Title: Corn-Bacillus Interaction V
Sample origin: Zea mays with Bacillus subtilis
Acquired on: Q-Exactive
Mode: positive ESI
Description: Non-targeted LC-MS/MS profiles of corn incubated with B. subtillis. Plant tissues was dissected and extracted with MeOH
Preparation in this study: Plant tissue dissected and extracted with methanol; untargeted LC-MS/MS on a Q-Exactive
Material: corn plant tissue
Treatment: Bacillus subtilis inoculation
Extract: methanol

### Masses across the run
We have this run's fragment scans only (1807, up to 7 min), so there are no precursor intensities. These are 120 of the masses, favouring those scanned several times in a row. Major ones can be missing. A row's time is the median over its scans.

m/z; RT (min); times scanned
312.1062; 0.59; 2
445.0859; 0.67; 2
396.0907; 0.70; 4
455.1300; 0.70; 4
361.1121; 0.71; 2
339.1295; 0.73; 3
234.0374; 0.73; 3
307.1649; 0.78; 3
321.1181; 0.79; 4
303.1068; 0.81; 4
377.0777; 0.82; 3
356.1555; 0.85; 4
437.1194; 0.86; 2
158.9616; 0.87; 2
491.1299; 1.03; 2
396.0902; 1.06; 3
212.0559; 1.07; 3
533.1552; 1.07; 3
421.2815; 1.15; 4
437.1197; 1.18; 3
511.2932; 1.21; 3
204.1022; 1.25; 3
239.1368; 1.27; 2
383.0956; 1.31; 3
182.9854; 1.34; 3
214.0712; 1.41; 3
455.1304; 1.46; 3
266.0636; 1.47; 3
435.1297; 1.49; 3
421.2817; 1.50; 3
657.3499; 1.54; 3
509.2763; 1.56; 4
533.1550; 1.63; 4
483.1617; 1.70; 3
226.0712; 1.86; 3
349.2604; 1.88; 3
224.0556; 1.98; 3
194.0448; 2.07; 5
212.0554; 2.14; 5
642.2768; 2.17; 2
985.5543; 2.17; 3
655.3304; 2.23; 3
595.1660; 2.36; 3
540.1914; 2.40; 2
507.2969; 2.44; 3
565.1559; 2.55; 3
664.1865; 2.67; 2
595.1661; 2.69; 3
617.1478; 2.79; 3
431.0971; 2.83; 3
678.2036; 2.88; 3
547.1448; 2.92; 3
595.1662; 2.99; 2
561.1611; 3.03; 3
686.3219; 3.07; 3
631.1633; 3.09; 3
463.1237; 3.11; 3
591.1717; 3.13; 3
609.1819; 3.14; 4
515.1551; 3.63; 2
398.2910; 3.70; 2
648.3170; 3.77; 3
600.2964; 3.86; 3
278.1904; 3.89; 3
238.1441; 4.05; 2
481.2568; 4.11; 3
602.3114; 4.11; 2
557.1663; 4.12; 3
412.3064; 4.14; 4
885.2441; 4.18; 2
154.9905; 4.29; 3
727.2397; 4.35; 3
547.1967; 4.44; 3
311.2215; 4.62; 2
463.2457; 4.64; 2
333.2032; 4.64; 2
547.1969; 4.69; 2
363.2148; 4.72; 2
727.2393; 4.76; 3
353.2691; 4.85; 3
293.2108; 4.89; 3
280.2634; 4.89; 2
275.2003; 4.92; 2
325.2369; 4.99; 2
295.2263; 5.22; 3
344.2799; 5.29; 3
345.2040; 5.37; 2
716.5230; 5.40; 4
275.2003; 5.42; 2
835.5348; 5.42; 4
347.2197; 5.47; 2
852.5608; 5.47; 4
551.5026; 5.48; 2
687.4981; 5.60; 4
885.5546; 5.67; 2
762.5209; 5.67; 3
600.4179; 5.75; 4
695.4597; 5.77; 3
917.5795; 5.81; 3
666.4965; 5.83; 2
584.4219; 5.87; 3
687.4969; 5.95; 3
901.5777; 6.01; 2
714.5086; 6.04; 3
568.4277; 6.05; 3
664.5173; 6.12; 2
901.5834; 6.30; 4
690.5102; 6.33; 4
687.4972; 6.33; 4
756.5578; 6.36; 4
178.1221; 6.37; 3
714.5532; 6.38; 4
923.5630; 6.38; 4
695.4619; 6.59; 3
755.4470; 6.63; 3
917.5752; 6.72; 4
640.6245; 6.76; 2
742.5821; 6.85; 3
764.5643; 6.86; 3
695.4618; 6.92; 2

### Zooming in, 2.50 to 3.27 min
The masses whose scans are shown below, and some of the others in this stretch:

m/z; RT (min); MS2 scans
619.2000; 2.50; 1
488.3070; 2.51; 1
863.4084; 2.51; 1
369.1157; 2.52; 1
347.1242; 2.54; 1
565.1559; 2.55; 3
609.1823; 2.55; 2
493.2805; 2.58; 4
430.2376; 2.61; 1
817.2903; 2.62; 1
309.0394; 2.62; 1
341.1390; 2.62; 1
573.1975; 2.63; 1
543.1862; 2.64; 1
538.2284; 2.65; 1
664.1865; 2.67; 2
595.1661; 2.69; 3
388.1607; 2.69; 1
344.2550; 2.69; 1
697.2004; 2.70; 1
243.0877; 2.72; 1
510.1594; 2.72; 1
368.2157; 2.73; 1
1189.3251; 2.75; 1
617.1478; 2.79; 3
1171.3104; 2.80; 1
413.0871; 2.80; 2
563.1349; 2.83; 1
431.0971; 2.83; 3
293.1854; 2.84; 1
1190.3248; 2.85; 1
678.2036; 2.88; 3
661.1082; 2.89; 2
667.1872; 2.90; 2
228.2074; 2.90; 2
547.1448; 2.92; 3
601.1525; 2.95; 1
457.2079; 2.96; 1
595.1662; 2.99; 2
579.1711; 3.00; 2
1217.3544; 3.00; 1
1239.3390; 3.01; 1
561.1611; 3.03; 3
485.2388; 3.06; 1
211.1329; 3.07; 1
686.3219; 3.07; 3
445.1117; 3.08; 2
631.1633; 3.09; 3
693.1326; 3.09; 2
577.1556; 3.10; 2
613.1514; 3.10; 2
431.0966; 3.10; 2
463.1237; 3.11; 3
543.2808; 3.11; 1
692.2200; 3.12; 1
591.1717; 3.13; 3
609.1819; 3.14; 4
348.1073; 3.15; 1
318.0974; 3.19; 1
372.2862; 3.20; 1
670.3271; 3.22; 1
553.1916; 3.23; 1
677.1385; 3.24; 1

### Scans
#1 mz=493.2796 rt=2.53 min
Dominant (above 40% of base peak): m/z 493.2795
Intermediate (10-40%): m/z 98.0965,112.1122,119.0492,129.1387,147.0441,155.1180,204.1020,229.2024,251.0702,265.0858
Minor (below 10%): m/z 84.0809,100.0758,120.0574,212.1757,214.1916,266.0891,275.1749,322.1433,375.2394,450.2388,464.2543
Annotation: [M+H]+ of C28H36N4O4; a weak lead is O=C1C2c3cc(ccc3OC2c2ccc(O)cc2)C2CC(O)=NCCCN1CCCCNCCCN2 or something close to it.
Candidates for C28H36N4O4 [M+H]+, with the chance of each: O=C1C2c3cc(ccc3OC2c2ccc(O)cc2)C2CC(O)=NCCCN1CCCCNCCCN2 (35%); O=C1CC2NCCCNCCCCN(CCCN1)C(=O)C=Cc1ccc(O)c(c1)Oc1ccc2cc1 (12%); O=C1CC2NCCCNCCCCN(CCCN1)C(=O)C1c3c(cccc32)OC1c1ccc(O)cc1 (11%); O=C1CC2NCCCCNCCCN(CCCN1)C(=O)C1c3cc2ccc3OC1c1ccc(O)cc1 (6%); none of these (36%)
Peaks: 493.2795: precursor; 464.2543: C27H34N3O4+; 450.2388: C26H32N3O4+; 375.2394: C20H31N4O3+; 322.1433: C20H20NO3+; 275.1749: C16H23N2O2+; 265.0858: C17H13O3+; 251.0702: C16H11O3+; 229.2024: C11H25N4O+; 214.1916: C11H24N3O+; 212.1757: C11H22N3O+; 204.1020: C12H14NO2+; 155.1180: C8H15N2O+; 147.0441: C9H7O2+; 129.1387: C7H17N2+; 120.0574: C8H8O+•; 119.0492: C8H7O+; 112.1122: C7H14N+; 100.0758: C5H10NO+; 98.0965: C6H12N+; 84.0809: C5H10N+

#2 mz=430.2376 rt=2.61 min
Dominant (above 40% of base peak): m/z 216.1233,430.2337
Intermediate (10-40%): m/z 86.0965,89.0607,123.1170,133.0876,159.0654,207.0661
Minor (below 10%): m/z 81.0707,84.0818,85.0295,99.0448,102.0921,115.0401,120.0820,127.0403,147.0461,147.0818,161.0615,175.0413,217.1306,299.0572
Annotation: Fragments with one fitting formula: 123.1170 C9H15+, 102.0921 C5H12NO+, 86.0965 C5H12N+. Possible markers: 86.0965 (leucine or isoleucine immonium). No confident formula. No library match.

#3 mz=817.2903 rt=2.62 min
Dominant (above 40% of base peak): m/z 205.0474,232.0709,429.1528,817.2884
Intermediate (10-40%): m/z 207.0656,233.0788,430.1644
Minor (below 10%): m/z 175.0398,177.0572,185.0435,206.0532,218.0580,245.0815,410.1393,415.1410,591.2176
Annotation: C38H50NaO18+; most likely C38H50O18 as [M+Na]+. No structure assigned.
Candidates for C38H50O18 [M+Na]+, with the chance of each: COc1cc(C(O)C(CO)Oc2c(OC)cc(C(O)C(CO)Oc3c(OC)cc(C=CCO)cc3OC)cc2OC)ccc1OC1OC(CO)C(O)C(O)C1O (in silico) (12%); none of these (88%)
Peaks: 817.2884: precursor; 430.1644: C23H26O8+•; 233.0788: C11H14NaO4+; 232.0709: C11H13NaO4+•; 207.0656: C11H11O4+; 205.0474: C9H10NaO4+; 175.0398: C10H7O3+

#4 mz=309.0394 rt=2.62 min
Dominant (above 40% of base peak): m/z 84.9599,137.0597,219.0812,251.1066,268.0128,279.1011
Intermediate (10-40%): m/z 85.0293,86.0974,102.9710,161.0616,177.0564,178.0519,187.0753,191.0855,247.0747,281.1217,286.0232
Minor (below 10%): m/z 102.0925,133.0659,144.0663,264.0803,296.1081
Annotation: Fragments with one fitting formula: 144.0663 C6H10NO3+, 85.0293 C4H5O2+. No confident formula. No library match.

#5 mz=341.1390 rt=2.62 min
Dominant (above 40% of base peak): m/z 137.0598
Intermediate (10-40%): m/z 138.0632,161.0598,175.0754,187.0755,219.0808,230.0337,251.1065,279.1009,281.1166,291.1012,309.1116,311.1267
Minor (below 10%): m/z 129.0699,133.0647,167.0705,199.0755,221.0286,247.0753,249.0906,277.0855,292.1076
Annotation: Composition C20H21O5+; not identified further.
Peaks: 311.1267: C19H19O4+; 309.1116: C19H17O4+; 291.1012: C19H15O3+; 281.1166: C18H17O3+; 279.1009: C18H15O3+; 277.0855: C18H13O3+; 251.1065: C17H15O2+; 249.0906: C17H13O2+; 247.0753: C17H11O2+; 219.0808: C16H11O+; 199.0755: C13H11O2+; 187.0755: C12H11O2+; 175.0754: C11H11O2+; 167.0705: C9H11O3+; 161.0598: C10H9O2+; 137.0598: C8H9O2+; 133.0647: C9H9O+; 129.0699: C10H9+

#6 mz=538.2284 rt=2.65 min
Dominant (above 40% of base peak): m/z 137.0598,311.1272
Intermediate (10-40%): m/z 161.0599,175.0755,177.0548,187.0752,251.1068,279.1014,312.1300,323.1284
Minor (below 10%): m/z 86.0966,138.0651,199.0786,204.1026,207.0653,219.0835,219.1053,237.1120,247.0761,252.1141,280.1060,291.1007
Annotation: Composition C26H36NO11+; not identified further. Likely class: 2-arylbenzofuran flavonoids.
Peaks: 311.1272: C19H19O4+; 291.1007: C19H15O3+; 279.1014: C18H15O3+; 251.1068: C17H15O2+; 247.0761: C17H11O2+; 237.1120: C13H17O4+; 207.0653: C11H11O4+; 204.1026: C12H14NO2+; 187.0752: C12H11O2+; 177.0548: C10H9O3+; 175.0755: C11H11O2+; 161.0599: C10H9O2+; 137.0598: C8H9O2+

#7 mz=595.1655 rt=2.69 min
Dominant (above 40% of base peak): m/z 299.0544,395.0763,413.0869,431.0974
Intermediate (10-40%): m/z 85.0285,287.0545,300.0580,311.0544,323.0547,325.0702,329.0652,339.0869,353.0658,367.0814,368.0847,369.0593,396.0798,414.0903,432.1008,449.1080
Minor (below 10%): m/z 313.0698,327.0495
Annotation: Composition C27H31O15+; not identified further.
Peaks: 449.1080: C21H21O11+; 431.0974: C21H19O10+; 413.0869: C21H17O9+; 369.0593: C19H13O8+; 367.0814: C20H15O7+; 353.0658: C19H13O7+; 339.0869: C19H15O6+; 329.0652: C17H13O7+; 327.0495: C17H11O7+; 325.0702: C18H13O6+; 323.0547: C18H11O6+; 313.0698: C17H13O6+; 311.0544: C17H11O6+; 299.0544: C16H11O6+; 287.0545: C15H11O6+; 85.0285: C4H5O2+

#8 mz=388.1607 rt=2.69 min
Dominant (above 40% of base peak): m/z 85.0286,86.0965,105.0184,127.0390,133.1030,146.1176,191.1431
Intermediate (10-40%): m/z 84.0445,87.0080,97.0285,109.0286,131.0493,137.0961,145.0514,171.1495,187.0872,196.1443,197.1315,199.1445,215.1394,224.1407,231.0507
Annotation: Composition C17H26NO9+; not identified further. Likely class: Organooxygen compounds.
Peaks: 231.0507: C9H11O7+; 224.1407: C13H20O3+•; 191.1431: C13H19O+; 137.0961: C9H13O+; 131.0493: C9H7O+; 127.0390: C6H7O3+; 109.0286: C6H5O2+; 105.0184: C3H5O4+; 97.0285: C5H5O2+; 87.0080: C3H3O3+; 85.0286: C4H5O2+

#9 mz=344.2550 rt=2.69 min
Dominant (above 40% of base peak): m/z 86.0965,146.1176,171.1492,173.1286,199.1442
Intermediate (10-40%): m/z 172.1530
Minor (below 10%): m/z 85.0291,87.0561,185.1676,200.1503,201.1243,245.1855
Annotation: C17H34N3O4+; most likely C17H33N3O4 as [M+H]+. No structure assigned. Likely class: Polypeptides.
Peaks: 245.1855: C12H25N2O3+; 201.1243: C9H17N2O3+; 199.1442: C10H19N2O2+; 173.1286: C8H17N2O2+; 171.1492: C9H19N2O+; 146.1176: C7H16NO2+; 87.0561: C3H7N2O+; 86.0965: C5H12N+; 85.0291: C4H5O2+

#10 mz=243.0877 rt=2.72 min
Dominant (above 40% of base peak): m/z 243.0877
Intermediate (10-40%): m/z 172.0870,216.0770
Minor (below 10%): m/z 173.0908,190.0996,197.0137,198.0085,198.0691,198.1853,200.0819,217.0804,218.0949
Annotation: [M+H]+, C12H10N4O2, c1(C)cc2nc3[nH]c(=O)[nH]c(=O)c3nc2cc1C, lumichrome [level 2]. Compound class: Organoheterocyclic compounds > Pteridines and derivatives.
Peaks: 243.0877: precursor; 216.0770: C11H10N3O2+; 200.0819: C11H10N3O+; 172.0870: C10H10N3+

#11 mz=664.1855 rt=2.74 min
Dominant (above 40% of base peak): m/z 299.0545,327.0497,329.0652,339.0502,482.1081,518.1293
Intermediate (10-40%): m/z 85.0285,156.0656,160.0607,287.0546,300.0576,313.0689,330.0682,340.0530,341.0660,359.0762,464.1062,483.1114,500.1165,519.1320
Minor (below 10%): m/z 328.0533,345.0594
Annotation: C30H34NO16+; most likely C30H33NO16 as [M+H]+. No structure assigned.
Peaks: 518.1293: C24H24NO12+; 482.1081: C24H20NO10+; 464.1062: C17H22NO14+; 359.0762: C18H15O8+; 345.0594: C17H13O8+; 341.0660: C18H13O7+; 339.0502: C18H11O7+; 329.0652: C17H13O7+; 327.0497: C17H11O7+; 299.0545: C16H11O6+; 287.0546: C15H11O6+; 160.0607: C6H10NO4+; 156.0656: C7H10NO3+; 85.0285: C4H5O2+

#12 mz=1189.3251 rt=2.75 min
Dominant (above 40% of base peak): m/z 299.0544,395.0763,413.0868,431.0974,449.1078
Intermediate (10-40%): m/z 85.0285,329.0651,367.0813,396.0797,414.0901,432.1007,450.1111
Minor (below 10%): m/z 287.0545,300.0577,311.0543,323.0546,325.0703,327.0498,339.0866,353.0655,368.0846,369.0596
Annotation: Composition C54H61O30+; not identified further. Likely class: Flavonoids.
Peaks: 449.1078: C21H21O11+; 431.0974: C21H19O10+; 413.0868: C21H17O9+; 395.0763: C21H15O8+; 369.0596: C19H13O8+; 367.0813: C20H15O7+; 353.0655: C19H13O7+; 339.0866: C19H15O6+; 329.0651: C17H13O7+; 327.0498: C17H11O7+; 325.0703: C18H13O6+; 323.0546: C18H11O6+; 311.0543: C17H11O6+; 299.0544: C16H11O6+; 287.0545: C15H11O6+; 85.0285: C4H5O2+

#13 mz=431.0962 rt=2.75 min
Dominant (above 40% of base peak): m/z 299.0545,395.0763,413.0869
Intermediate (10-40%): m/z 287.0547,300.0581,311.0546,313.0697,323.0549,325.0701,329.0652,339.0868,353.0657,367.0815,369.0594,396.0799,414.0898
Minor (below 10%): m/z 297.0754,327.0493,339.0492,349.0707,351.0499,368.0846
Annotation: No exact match. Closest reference: a known compound, O=C1c2c(O)cc(O)cc2OC(c2ccc(O)c(OC3OC(CO)C(O)C(O)C3O)c2)C1O ([M+H-H2O]+ 449.1078), shifted by -18.0106 (-H2O). Ion formula C21H19O10+. The formula is firmer than the structure.
Peaks: 413.0869: C21H17O9+; 395.0763: C21H15O8+; 367.0815: C20H15O7+; 353.0657: C19H13O7+; 349.0707: C20H13O6+; 339.0868: C19H15O6+; 329.0652: C17H13O7+; 327.0493: C17H11O7+; 325.0701: C18H13O6+; 313.0697: C17H13O6+; 311.0546: C17H11O6+; 299.0545: C16H11O6+; 297.0754: C17H13O5+; 287.0547: C15H11O6+

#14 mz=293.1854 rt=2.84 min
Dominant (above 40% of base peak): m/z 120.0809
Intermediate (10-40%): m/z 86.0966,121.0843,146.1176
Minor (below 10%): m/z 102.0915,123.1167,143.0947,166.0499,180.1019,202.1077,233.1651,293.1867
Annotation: C16H25N2O3+; most likely C16H24N2O3 as [M+H]+. No structure assigned. Likely class: Carboxylic acids and derivatives.
Candidates for C16H24N2O3 [M+H]+, with the chance of each: COC(=O)C(CC(C)C)NC(=O)C(N)Cc1ccccc1 (46%); COC(=O)C(Cc1ccccc1)NC(=O)C(N)CC(C)C (7%); CCC(C)C(NC(=O)C(N)Cc1ccccc1)C(=O)OC (in silico) (3%); none of these (44%)
Peaks: 293.1867: precursor; 180.1019: C10H14NO2+; 166.0499: C8H8NO3+; 146.1176: C7H16NO2+; 120.0809: C8H10N+; 86.0966: C5H12N+

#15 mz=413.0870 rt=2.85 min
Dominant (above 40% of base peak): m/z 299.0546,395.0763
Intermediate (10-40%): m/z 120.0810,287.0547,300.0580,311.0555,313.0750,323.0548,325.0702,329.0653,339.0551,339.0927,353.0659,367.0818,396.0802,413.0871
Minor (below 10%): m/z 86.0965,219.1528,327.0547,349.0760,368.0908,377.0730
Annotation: Level 4: C19H17ClF3N2O3+.
Peaks: 413.0871: precursor; 395.0763: C19H15ClF3N2O2+; 367.0818: C18H15ClF3N2O+; 353.0659: C17H13ClF3N2O+; 349.0760: C17H15ClFN2O3+; 339.0927: C16H17ClFN2O3+; 325.0702: C16H13ClF3N2+; 323.0548: C16H11ClF3N2+; 311.0555: C15H11ClF3N2+; 299.0546: C14H11ClF3N2+; 287.0547: C13H11ClF3N2+; 120.0810: C8H10N+; 86.0965: C5H12N+

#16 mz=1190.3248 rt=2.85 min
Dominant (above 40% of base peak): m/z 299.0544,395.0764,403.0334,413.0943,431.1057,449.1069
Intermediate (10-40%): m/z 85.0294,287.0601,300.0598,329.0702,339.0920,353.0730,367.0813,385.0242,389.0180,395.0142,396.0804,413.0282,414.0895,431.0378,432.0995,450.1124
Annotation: Composition C54H61O30+; not identified further. The selected precursor is its M+1 isotope peak.

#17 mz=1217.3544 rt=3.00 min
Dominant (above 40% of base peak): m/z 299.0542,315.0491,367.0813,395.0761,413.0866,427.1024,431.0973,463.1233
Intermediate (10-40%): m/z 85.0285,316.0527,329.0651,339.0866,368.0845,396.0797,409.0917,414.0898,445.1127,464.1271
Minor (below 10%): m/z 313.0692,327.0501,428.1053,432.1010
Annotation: Composition C56H65O30+; not identified further.
Peaks: 463.1233: C22H23O11+; 445.1127: C22H21O10+; 431.0973: C21H19O10+; 427.1024: C22H19O9+; 413.0866: C21H17O9+; 409.0917: C22H17O8+; 395.0761: C21H15O8+; 367.0813: C20H15O7+; 339.0866: C19H15O6+; 329.0651: C17H13O7+; 327.0501: C17H11O7+; 315.0491: C16H11O7+; 299.0542: C16H11O6+; 85.0285: C4H5O2+

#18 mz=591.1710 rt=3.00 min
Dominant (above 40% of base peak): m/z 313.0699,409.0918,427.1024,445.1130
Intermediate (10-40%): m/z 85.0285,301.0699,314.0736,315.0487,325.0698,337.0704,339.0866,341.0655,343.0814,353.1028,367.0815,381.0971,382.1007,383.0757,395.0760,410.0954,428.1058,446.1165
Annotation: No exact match. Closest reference: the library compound, CC1OC(c2c(O)cc3oc(-c4ccc(O)cc4)cc(=O)c3c2O)C(OC2OC(C)C(O)C(O)C2O)C(O)C1=O ([M+H]+ 561.1603), shifted by +30.0106 (+CH2O). That gives C28H30O14 ([M+H]+). The link is tentative.
Peaks: 445.1130: C22H21O10+; 427.1024: C22H19O9+; 409.0918: C22H17O8+; 383.0757: C20H15O8+; 381.0971: C21H17O7+; 367.0815: C20H15O7+; 353.1028: C20H17O6+; 343.0814: C18H15O7+; 341.0655: C18H13O7+; 339.0866: C19H15O6+; 337.0704: C19H13O6+; 325.0698: C18H13O6+; 313.0699: C17H13O6+; 301.0699: C16H13O6+; 85.0285: C4H5O2+

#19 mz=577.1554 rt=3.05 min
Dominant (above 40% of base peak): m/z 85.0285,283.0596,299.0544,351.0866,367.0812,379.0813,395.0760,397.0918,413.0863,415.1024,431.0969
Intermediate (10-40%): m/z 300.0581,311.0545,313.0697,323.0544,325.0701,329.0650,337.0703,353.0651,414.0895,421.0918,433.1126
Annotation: Composition C27H29O14+; not identified further. Likely class: Flavonoids.
Peaks: 433.1126: C21H21O10+; 431.0969: C21H19O10+; 415.1024: C21H19O9+; 413.0863: C21H17O9+; 397.0918: C21H17O8+; 395.0760: C21H15O8+; 379.0813: C21H15O7+; 367.0812: C20H15O7+; 353.0651: C19H13O7+; 351.0866: C20H15O6+; 337.0703: C19H13O6+; 329.0650: C17H13O7+; 325.0701: C18H13O6+; 323.0544: C18H11O6+; 313.0697: C17H13O6+; 311.0545: C17H11O6+; 299.0544: C16H11O6+; 283.0596: C16H11O5+; 85.0285: C4H5O2+

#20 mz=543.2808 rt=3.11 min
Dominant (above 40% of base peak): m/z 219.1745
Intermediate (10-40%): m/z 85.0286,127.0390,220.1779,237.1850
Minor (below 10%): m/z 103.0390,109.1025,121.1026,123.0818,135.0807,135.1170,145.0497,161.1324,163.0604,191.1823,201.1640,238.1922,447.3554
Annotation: C27H43O11+; most likely C27H42O11 as [M+H]+. No structure assigned.
Peaks: 237.1850: C15H25O2+; 219.1745: C15H23O+; 201.1640: C15H21+; 163.0604: C6H11O5+; 161.1324: C12H17+; 145.0497: C6H9O4+; 135.1170: C10H15+; 135.0807: C9H11O+; 127.0390: C6H7O3+; 103.0390: C4H7O3+; 85.0286: C4H5O2+

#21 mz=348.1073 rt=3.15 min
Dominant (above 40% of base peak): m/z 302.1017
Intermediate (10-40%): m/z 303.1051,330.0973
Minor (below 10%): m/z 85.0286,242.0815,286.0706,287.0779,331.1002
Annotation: Formula C17H17NO7 ([M+H]+), rings plus double bonds: 10. No structure assigned.
Peaks: 330.0973: C17H16NO6+; 302.1017: C16H16NO5+; 286.0706: C15H12NO5+; 242.0815: C14H12NO3+; 85.0286: C4H5O2+

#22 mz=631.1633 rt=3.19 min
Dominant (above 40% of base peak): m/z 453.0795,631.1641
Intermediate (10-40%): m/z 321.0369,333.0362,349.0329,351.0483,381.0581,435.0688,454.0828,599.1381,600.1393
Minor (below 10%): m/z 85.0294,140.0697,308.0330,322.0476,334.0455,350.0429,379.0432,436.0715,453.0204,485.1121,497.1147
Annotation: C28H32NaO15+; most likely C28H32O15 as [M+Na]+. No structure assigned.
Peaks: 631.1641: precursor; 599.1381: C27H28NaO14+; 453.0795: C21H18NaO10+; 435.0688: C21H16NaO9+; 381.0581: C18H14NaO8+; 379.0432: C18H12NaO8+; 349.0329: C17H10NaO7+; 333.0362: C17H10NaO6+; 321.0369: C16H10NaO6+; 85.0294: C4H5O2+

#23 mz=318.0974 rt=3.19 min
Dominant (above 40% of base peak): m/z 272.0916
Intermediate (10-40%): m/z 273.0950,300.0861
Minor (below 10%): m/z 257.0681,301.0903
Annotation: C16H16NO6+; most likely C16H15NO6 as [M+H]+. No structure assigned.
Peaks: 300.0861: C16H14NO5+; 272.0916: C15H14NO4+

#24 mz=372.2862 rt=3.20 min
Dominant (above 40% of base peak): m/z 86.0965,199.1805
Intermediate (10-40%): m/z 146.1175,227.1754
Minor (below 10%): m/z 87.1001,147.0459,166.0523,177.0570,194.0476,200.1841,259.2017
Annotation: C19H38N3O4+; most likely C19H37N3O4 as [M+H]+. No structure assigned.
Peaks: 259.2017: C13H27N2O3+; 227.1754: C12H23N2O2+; 199.1805: C11H23N2O+; 146.1175: C7H16NO2+; 86.0965: C5H12N+

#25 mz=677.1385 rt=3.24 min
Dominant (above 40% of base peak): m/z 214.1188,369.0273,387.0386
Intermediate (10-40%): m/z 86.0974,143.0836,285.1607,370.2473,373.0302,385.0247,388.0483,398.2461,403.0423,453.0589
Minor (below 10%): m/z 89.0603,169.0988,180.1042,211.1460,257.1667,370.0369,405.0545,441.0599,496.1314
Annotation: Fragments with one fitting formula: 89.0603 C4H9O2+. No confident formula. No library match.

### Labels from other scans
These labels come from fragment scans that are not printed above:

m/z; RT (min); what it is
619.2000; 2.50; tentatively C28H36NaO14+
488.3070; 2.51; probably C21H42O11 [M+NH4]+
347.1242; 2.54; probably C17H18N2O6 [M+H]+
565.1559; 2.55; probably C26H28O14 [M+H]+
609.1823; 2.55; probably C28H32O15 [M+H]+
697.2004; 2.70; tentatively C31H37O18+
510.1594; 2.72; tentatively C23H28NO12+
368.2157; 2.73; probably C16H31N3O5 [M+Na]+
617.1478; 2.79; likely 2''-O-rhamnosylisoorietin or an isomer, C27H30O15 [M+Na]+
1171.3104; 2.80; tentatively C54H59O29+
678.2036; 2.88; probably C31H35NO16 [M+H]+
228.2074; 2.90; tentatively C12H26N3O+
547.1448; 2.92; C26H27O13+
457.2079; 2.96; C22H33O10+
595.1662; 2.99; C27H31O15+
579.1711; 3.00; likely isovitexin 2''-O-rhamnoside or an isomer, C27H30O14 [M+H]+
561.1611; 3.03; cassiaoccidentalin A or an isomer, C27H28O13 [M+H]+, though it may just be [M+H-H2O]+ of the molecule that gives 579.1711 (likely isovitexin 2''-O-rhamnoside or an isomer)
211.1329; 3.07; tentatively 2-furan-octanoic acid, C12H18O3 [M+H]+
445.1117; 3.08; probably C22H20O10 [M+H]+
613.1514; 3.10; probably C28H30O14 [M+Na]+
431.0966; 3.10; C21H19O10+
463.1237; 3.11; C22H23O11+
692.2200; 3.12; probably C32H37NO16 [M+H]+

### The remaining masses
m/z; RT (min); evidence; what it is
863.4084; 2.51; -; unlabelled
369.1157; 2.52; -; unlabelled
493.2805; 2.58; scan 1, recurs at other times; tentatively O=C1C2c3cc(ccc3OC2c2ccc(O)cc2)C2CC(O)=NCCCN1CCCCNCCCN2 or an isomer, C28H36N4O4 [M+H]+ (perhaps background, or a peak's tail)
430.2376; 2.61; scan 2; unlabelled
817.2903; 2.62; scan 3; probably C38H50O18 [M+Na]+
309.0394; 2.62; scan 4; unlabelled
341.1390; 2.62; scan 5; C20H21O5+
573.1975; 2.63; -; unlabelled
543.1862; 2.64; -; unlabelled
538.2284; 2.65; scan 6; C26H36NO11+
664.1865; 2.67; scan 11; probably C30H33NO16 [M+H]+
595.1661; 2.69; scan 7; C27H31O15+
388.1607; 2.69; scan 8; C17H26NO9+
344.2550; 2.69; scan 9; probably C17H33N3O4 [M+H]+
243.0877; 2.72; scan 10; putatively lumichrome, C12H10N4O2 [M+H]+
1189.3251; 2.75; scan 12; C54H61O30+
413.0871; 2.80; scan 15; C19H17ClF3N2O3+
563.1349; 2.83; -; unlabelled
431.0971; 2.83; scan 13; C21H19O10+
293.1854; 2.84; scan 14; probably C16H24N2O3 [M+H]+
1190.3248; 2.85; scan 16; perhaps an isotope peak of C54H61O30+
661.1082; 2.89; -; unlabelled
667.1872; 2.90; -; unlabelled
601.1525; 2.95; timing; probably [M+Na]+ of the molecule that gives 579.1711 (likely isovitexin 2''-O-rhamnoside or an isomer)
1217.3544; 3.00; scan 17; C56H65O30+
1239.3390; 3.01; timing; probably [2M+Na]+ of the molecule that gives 631.1633 (C28H32O15)
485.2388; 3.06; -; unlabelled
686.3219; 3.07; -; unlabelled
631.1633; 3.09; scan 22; probably C28H32O15 [M+Na]+
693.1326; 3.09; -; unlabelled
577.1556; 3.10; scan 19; C27H29O14+
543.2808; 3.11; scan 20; probably C27H42O11 [M+H]+
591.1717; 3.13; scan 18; probably C28H30O14 [M+H]+
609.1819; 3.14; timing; probably [M+H]+ of the molecule that gives 631.1633 (C28H32O15)
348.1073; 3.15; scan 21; probably C17H17NO7 [M+H]+
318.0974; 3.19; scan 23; probably C16H15NO6 [M+H]+
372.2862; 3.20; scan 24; probably C19H37N3O4 [M+H]+
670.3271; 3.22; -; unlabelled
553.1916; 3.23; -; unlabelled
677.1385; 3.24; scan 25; unlabelled

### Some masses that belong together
- At 3.00 min, 2 masses probably come from one molecule, likely isovitexin 2''-O-rhamnoside or an isomer (C27H30O14): 579.1711 [M+H]+ and 601.1525 [M+Na]+.
- At 3.09 min, 3 masses probably come from one molecule, C28H32O15: 631.1633 [M+Na]+, 609.1819 [M+H]+ and 1239.3390 [2M+Na]+.